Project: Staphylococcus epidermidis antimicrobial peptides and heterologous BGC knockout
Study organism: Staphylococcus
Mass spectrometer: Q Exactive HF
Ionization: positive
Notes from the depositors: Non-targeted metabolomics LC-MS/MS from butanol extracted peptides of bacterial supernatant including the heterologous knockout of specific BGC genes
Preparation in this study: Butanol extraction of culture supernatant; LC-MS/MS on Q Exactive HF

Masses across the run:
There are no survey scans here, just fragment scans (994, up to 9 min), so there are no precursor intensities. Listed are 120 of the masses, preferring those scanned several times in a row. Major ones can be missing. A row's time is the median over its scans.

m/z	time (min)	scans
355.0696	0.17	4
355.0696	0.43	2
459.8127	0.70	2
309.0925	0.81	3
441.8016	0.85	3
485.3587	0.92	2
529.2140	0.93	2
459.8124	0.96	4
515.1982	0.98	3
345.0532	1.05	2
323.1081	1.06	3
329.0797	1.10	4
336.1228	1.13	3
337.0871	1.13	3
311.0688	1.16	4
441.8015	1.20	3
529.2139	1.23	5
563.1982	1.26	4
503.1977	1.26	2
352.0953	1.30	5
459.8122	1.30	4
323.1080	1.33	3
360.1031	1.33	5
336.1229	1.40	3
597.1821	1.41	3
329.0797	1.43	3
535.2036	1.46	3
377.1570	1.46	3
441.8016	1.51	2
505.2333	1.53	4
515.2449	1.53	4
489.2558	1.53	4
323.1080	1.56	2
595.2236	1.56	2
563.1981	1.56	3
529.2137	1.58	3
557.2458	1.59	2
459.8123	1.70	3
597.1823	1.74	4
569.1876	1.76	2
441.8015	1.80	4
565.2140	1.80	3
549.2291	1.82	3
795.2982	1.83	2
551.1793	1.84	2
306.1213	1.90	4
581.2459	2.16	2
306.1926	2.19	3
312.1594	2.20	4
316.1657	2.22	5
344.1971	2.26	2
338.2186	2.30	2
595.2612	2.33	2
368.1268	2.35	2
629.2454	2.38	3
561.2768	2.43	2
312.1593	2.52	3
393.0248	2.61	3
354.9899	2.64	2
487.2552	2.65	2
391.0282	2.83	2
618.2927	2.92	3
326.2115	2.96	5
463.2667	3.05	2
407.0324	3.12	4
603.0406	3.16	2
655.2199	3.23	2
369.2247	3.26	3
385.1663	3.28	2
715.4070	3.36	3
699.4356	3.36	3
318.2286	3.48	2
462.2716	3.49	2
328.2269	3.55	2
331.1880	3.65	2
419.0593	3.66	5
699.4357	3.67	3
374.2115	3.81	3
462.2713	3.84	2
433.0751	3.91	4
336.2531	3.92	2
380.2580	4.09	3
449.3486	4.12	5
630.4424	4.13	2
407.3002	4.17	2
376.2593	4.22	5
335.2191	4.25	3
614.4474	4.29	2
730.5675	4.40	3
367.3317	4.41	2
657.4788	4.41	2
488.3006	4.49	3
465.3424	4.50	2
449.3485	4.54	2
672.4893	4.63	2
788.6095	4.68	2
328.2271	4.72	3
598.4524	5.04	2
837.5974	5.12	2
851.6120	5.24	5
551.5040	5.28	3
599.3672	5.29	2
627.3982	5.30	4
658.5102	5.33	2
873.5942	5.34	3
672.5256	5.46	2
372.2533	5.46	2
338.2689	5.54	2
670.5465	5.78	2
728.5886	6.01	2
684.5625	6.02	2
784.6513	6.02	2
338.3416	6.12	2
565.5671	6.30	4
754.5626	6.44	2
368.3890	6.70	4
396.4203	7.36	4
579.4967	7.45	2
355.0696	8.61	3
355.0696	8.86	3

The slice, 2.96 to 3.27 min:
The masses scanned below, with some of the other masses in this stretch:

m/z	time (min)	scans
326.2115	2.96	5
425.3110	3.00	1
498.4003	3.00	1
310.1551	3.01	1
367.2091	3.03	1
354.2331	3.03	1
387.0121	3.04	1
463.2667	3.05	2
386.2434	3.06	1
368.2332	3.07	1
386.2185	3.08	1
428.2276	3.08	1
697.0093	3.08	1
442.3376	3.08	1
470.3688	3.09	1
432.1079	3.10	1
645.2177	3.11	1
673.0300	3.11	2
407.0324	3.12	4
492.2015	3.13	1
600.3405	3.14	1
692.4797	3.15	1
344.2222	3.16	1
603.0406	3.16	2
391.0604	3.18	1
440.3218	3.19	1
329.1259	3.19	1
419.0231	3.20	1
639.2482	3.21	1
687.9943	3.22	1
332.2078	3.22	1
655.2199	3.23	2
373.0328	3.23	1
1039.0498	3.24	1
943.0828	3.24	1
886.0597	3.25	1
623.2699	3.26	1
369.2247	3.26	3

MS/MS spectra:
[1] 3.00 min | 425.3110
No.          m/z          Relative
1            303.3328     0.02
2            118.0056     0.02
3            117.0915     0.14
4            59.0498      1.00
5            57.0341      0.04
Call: PPG (7), CC(O)COC(C)COC(C)COC(C)COC(C)COC(C)COC(C)CO; C21H44O8, [M+H]+. No standard was run. (p = 0.97). Likely class: Organooxygen compounds.
Possible structures for C21H44O8 [M+H]+ (probability):
PPG (7), CC(O)COC(C)COC(C)COC(C)COC(C)COC(C)COC(C)CO (0.97)
none of these (0.03)
Peaks:
57.0341 C3H5O+
59.0498 C3H7O+
117.0915 C6H13O2+

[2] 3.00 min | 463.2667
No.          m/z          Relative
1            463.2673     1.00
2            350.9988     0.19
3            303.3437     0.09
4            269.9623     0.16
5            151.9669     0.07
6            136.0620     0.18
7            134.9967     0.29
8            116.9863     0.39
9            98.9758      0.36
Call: Elutes with scan 1, and the two masses fit one molecule, C21H44O8, as [M+H]+ there and [M+K]+ here. So this ion is probably C21H44KO8+.

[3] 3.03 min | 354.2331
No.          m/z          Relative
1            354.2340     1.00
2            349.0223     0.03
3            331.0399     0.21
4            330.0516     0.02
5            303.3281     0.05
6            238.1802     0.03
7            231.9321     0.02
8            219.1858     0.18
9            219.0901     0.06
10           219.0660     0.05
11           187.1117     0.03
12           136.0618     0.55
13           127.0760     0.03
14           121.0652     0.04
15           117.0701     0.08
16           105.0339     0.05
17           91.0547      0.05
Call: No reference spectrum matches. Formula: undetermined. Low-mass fragments fit 136.0618 C5H6N5+, 127.0760 C7H11O2+, 121.0652 C8H9O+, 117.0701 C9H9+, 91.0547 C7H7+. Possible markers: 136.0618 (protonated adenine).

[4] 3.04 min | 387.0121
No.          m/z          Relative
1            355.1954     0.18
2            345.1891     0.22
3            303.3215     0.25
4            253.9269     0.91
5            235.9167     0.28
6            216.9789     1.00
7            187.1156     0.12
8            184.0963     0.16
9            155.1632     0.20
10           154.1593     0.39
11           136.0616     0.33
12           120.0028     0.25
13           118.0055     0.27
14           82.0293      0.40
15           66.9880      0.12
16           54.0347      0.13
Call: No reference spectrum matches. Formula: undetermined. Low-mass fragments fit 154.1593 C10H20N+, 82.0293 C4H4NO+.

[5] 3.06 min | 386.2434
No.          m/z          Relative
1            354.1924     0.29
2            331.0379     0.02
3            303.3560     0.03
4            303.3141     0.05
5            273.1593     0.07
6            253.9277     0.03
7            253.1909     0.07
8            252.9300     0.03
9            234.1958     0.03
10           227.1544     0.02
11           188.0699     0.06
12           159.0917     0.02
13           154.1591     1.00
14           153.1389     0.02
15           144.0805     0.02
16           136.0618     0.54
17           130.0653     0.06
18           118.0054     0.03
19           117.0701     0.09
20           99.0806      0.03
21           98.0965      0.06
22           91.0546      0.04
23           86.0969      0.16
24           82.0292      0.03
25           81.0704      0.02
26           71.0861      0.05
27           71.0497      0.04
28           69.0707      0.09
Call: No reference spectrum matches. Formula: undetermined. Low-mass fragments fit 154.1591 C10H20N+, 136.0618 C5H6N5+, 130.0653 C9H8N+, 117.0701 C9H9+, 98.0965 C6H12N+, 86.0969 C5H12N+, 71.0861 C5H11+. Possible markers: 136.0618 (protonated adenine), 86.0969 (leucine or isoleucine immonium).

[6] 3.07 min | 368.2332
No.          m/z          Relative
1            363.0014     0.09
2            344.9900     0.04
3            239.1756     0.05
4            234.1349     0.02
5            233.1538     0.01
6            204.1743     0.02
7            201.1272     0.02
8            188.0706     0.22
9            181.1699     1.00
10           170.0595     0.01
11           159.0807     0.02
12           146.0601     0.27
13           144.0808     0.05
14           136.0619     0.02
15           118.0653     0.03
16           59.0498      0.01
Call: Level 4: C22H29N3O2 | [M+H]+.
Peaks:
144.0808 C10H10N+
146.0601 C9H8NO+
181.1699 C11H21N2+ (loss of C11H9NO2)
188.0706 C11H10NO2+ (loss of C11H20N2)
239.1756 C13H23N2O2+ (loss of C9H7N)

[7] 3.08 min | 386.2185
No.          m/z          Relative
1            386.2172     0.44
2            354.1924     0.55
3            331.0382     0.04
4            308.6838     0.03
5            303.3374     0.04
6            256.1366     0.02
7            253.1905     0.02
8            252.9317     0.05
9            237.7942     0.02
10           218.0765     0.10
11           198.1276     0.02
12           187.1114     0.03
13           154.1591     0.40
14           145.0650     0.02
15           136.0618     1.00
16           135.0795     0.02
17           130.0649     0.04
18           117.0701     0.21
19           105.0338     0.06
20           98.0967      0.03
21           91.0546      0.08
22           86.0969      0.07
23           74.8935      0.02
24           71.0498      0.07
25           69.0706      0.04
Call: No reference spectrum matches. Ranked ion formulas (unconfirmed): C20H28N5O3+, score 0.48. Losses from the precursor: CH4O to 354.1924. Low-mass fragments fit 154.1591 C10H20N+, 136.0618 C5H6N5+, 117.0701 C9H9+, 91.0546 C7H7+, 86.0969 C5H12N+, 71.0498 C4H7O+. Possible markers: 136.0618 (protonated adenine).

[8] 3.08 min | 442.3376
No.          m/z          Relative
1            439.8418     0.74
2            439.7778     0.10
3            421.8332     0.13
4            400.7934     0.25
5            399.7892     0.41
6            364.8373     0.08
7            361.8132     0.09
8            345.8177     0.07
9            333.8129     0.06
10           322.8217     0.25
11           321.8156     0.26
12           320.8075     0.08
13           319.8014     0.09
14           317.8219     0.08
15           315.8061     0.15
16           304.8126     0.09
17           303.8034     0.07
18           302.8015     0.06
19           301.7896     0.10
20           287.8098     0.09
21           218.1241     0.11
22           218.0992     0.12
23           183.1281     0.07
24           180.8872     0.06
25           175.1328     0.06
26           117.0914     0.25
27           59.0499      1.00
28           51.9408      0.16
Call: Tentative composition C21H48NO8+. A better scan would help confirm this. Some main peaks are unassigned, so the spectrum may be mixed.

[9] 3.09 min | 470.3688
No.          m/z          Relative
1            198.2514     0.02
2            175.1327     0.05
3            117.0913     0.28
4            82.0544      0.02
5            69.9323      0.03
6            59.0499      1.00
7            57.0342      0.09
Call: Ion C23H52NO8+, likely [M+NH4]+ of C23H48O8; structure open. (p = 0.96).
Possible structures for C23H48O8 [M+NH4]+ (probability):
CCOCC(C)OCC(C)OCC(C)OCC(C)OCC(C)OCC(C)OCC(C)O (0.19)
CCOC(C)COC(C)COC(C)COC(C)COC(C)COC(C)COC(C)CO (0.18)
none of these (0.63)
Peaks:
57.0342 C3H5O+
59.0499 C3H7O+
117.0913 C6H13O2+
175.1327 C9H19O3+

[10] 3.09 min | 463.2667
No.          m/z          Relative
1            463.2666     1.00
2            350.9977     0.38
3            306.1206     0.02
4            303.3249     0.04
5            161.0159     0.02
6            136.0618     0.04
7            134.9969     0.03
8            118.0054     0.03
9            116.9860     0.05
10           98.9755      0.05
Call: Appears at about the same time as scan 1, and together they fit one molecule, C21H44O8, as [M+H]+ there and [M+K]+ here. So this ion is probably C21H44KO8+.

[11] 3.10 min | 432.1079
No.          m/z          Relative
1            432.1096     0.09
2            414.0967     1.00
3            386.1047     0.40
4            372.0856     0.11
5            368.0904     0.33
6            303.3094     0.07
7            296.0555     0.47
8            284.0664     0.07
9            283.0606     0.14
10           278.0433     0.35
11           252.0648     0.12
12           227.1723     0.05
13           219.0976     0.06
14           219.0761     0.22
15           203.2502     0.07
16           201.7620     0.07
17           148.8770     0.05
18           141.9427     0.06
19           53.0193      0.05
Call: Tentative composition C24H18NO7+.

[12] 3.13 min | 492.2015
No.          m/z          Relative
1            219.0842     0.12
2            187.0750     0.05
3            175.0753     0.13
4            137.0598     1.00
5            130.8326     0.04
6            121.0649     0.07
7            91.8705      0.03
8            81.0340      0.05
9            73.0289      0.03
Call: Tentative composition C28H30NO7+. (p = 0.83).
Peaks:
81.0340 C5H5O+
121.0649 C8H9O+
137.0598 C8H9O2+
175.0753 C11H11O2+
187.0750 C12H11O2+

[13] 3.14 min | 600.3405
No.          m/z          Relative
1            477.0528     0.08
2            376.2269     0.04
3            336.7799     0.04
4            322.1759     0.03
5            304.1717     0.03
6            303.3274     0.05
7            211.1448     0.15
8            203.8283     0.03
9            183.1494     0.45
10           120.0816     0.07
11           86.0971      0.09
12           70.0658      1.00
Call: Ion C31H46N5O7+, likely [M+H]+ of C31H45N5O7; structure open. (p = 0.95).
Peaks:
70.0658 C4H8N+
86.0971 C5H12N+
120.0816 C8H10N+
183.1494 C10H19N2O+
211.1448 C11H19N2O2+

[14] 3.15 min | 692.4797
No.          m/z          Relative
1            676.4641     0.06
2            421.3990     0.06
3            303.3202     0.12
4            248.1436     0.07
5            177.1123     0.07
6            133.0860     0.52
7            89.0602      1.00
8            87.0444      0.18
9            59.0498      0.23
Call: Tentative composition C32H70NO14+. (p = 0.67).
Possible structures for C32H66O14 [M+NH4]+ (probability):
CC(CO)OCC(C)OCC(C)OCC(C)OCC(C)OCC(C)OCCOCCOCCOCCOCCOCCOCCO (in silico) (0.10)
none of these (0.90)
Peaks:
59.0498 C3H7O+
87.0444 C4H7O2+
89.0602 C4H9O2+
133.0860 C6H13O3+
177.1123 C8H17O4+
248.1436 C18H18N+

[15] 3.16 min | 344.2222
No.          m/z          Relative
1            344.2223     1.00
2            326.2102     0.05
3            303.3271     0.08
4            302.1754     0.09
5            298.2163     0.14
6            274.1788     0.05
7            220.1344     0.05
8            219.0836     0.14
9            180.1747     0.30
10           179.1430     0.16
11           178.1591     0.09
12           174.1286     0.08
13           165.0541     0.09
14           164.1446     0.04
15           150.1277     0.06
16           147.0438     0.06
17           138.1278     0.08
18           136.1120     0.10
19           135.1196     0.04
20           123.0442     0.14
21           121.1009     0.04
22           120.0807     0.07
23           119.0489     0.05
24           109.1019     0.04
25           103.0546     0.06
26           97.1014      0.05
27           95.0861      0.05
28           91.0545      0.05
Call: Ion C21H30NO3+, likely [M+H]+ of C21H29NO3; structure open. (p = 0.84).
Peaks:
91.0545 C7H7+
95.0861 C7H11+
97.1014 C7H13+
103.0546 C8H7+
109.1019 C8H13+
119.0489 C8H7O+
120.0807 C8H10N+
121.1009 C9H13+
123.0442 C7H7O2+
136.1120 C9H14N+
138.1278 C9H16N+
147.0438 C9H7O2+ (loss of C12H23NO)
150.1277 C10H16N+ (loss of C11H14O3)
164.1446 C11H18N+ (loss of C10H12O3)
165.0541 C9H9O3+ (loss of C12H21N)
174.1286 C12H16N+ (loss of C9H14O3)
178.1591 C12H20N+ (loss of C9H10O3)
179.1430 C12H19O+ (loss of C9H11NO2)
180.1747 C12H22N+ (loss of C9H8O3)
220.1344 C13H18NO2+ (loss of C8H12O)
302.1754 C18H24NO3+ (loss of C3H6)
344.2223 C21H30NO3+ (precursor)

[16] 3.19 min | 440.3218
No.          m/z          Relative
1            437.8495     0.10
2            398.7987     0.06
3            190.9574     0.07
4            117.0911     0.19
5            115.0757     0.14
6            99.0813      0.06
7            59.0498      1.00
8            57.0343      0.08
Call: Ion C21H46NO8+, likely [M+NH4]+ of C21H42O8; structure open. (p = 0.95).
Possible structures for C21H42O8 [M+NH4]+ (probability):
CC(O)COC(C)COC(C)COC(C)COC(C)COC(C)COCC1CO1 (in silico) (0.10)
CC(=O)COC(C)COC(C)COC(C)COC(C)COC(C)COC(C)CO (in silico) (0.03)
none of these (0.87)
Peaks:
57.0343 C3H5O+
59.0498 C3H7O+
99.0813 C6H11O+
115.0757 C6H11O2+
117.0911 C6H13O2+

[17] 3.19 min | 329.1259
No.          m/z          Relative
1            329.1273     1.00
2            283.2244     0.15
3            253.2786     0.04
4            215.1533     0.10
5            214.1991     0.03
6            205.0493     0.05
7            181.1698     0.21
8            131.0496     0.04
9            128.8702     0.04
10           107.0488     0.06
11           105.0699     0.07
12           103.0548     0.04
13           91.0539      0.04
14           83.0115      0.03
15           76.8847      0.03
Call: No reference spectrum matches. Formula: undetermined. Low-mass fragments fit 105.0699 C8H9+, 103.0548 C8H7+.

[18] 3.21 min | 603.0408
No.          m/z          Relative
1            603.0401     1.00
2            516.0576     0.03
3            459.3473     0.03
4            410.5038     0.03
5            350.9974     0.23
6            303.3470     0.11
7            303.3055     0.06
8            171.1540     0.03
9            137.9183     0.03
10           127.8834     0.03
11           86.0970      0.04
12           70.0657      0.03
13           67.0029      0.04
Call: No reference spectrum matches. Formula: undetermined. Low-mass fragments fit 86.0970 C5H12N+, 70.0657 C4H8N+. Possible markers: 86.0970 (leucine or isoleucine immonium).

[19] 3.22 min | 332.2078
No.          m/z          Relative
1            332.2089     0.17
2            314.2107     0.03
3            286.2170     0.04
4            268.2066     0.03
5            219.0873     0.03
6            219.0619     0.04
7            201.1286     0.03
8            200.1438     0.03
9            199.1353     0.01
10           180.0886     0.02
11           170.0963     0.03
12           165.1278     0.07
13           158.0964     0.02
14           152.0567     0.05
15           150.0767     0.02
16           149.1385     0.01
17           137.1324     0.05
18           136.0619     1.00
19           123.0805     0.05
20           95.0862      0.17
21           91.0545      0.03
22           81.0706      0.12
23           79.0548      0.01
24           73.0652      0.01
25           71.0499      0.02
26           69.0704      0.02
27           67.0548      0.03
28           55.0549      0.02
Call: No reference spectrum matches. Ranked ion formulas (unconfirmed): C17H26N5O2+, score 0.28. Low-mass fragments fit 165.1278 C11H17O+, 136.0619 C5H6N5+, 95.0862 C7H11+, 81.0706 C6H9+. Possible markers: 136.0619 (protonated adenine).

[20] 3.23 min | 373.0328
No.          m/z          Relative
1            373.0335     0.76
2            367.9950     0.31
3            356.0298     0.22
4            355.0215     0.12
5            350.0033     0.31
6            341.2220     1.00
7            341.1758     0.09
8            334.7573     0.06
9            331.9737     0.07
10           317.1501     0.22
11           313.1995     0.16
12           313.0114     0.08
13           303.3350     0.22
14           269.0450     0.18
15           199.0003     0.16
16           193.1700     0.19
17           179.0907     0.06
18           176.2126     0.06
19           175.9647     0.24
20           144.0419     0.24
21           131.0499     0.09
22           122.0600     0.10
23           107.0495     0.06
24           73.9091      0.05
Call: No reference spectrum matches. Formula: undetermined. Low-mass fragments fit 122.0600 C7H8NO+, 107.0495 C7H7O+.

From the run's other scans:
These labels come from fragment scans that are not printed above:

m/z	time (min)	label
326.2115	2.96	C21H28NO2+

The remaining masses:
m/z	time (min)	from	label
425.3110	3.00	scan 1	PPG (7), C21H44O8 [M+H]+, usually a lab contaminant
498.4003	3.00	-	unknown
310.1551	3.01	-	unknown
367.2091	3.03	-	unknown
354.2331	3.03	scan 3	unknown
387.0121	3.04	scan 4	unknown
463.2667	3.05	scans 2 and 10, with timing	probably [M+K]+ of the molecule that gives 425.3110 (PPG (7)), usually a lab contaminant
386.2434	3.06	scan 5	unknown
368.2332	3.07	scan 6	probably C22H29N3O2 [M+H]+
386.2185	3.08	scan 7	unknown
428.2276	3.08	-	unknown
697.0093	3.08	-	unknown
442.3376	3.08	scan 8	tentatively C21H48NO8+ (the spectrum may be mixed)
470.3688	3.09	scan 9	probably C23H48O8 [M+NH4]+
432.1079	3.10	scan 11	tentatively C24H18NO7+
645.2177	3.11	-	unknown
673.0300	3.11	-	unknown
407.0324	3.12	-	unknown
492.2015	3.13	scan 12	tentatively C28H30NO7+
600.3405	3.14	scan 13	probably C31H45N5O7 [M+H]+
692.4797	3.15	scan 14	tentatively C32H70NO14+
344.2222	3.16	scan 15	probably C21H29NO3 [M+H]+
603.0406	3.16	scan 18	unknown
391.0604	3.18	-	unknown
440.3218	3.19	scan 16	probably C21H42O8 [M+NH4]+
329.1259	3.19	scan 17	unknown
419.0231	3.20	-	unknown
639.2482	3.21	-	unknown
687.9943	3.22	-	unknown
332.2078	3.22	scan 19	unknown
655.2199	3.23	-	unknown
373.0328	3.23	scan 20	unknown
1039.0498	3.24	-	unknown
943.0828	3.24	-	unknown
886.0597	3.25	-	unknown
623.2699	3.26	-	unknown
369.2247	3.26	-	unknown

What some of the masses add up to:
- At 3.00 min, 2 masses probably come from one molecule, PPG (7) (C21H44O8), usually a lab contaminant: 425.3110 [M+H]+ and 463.2667 [M+K]+.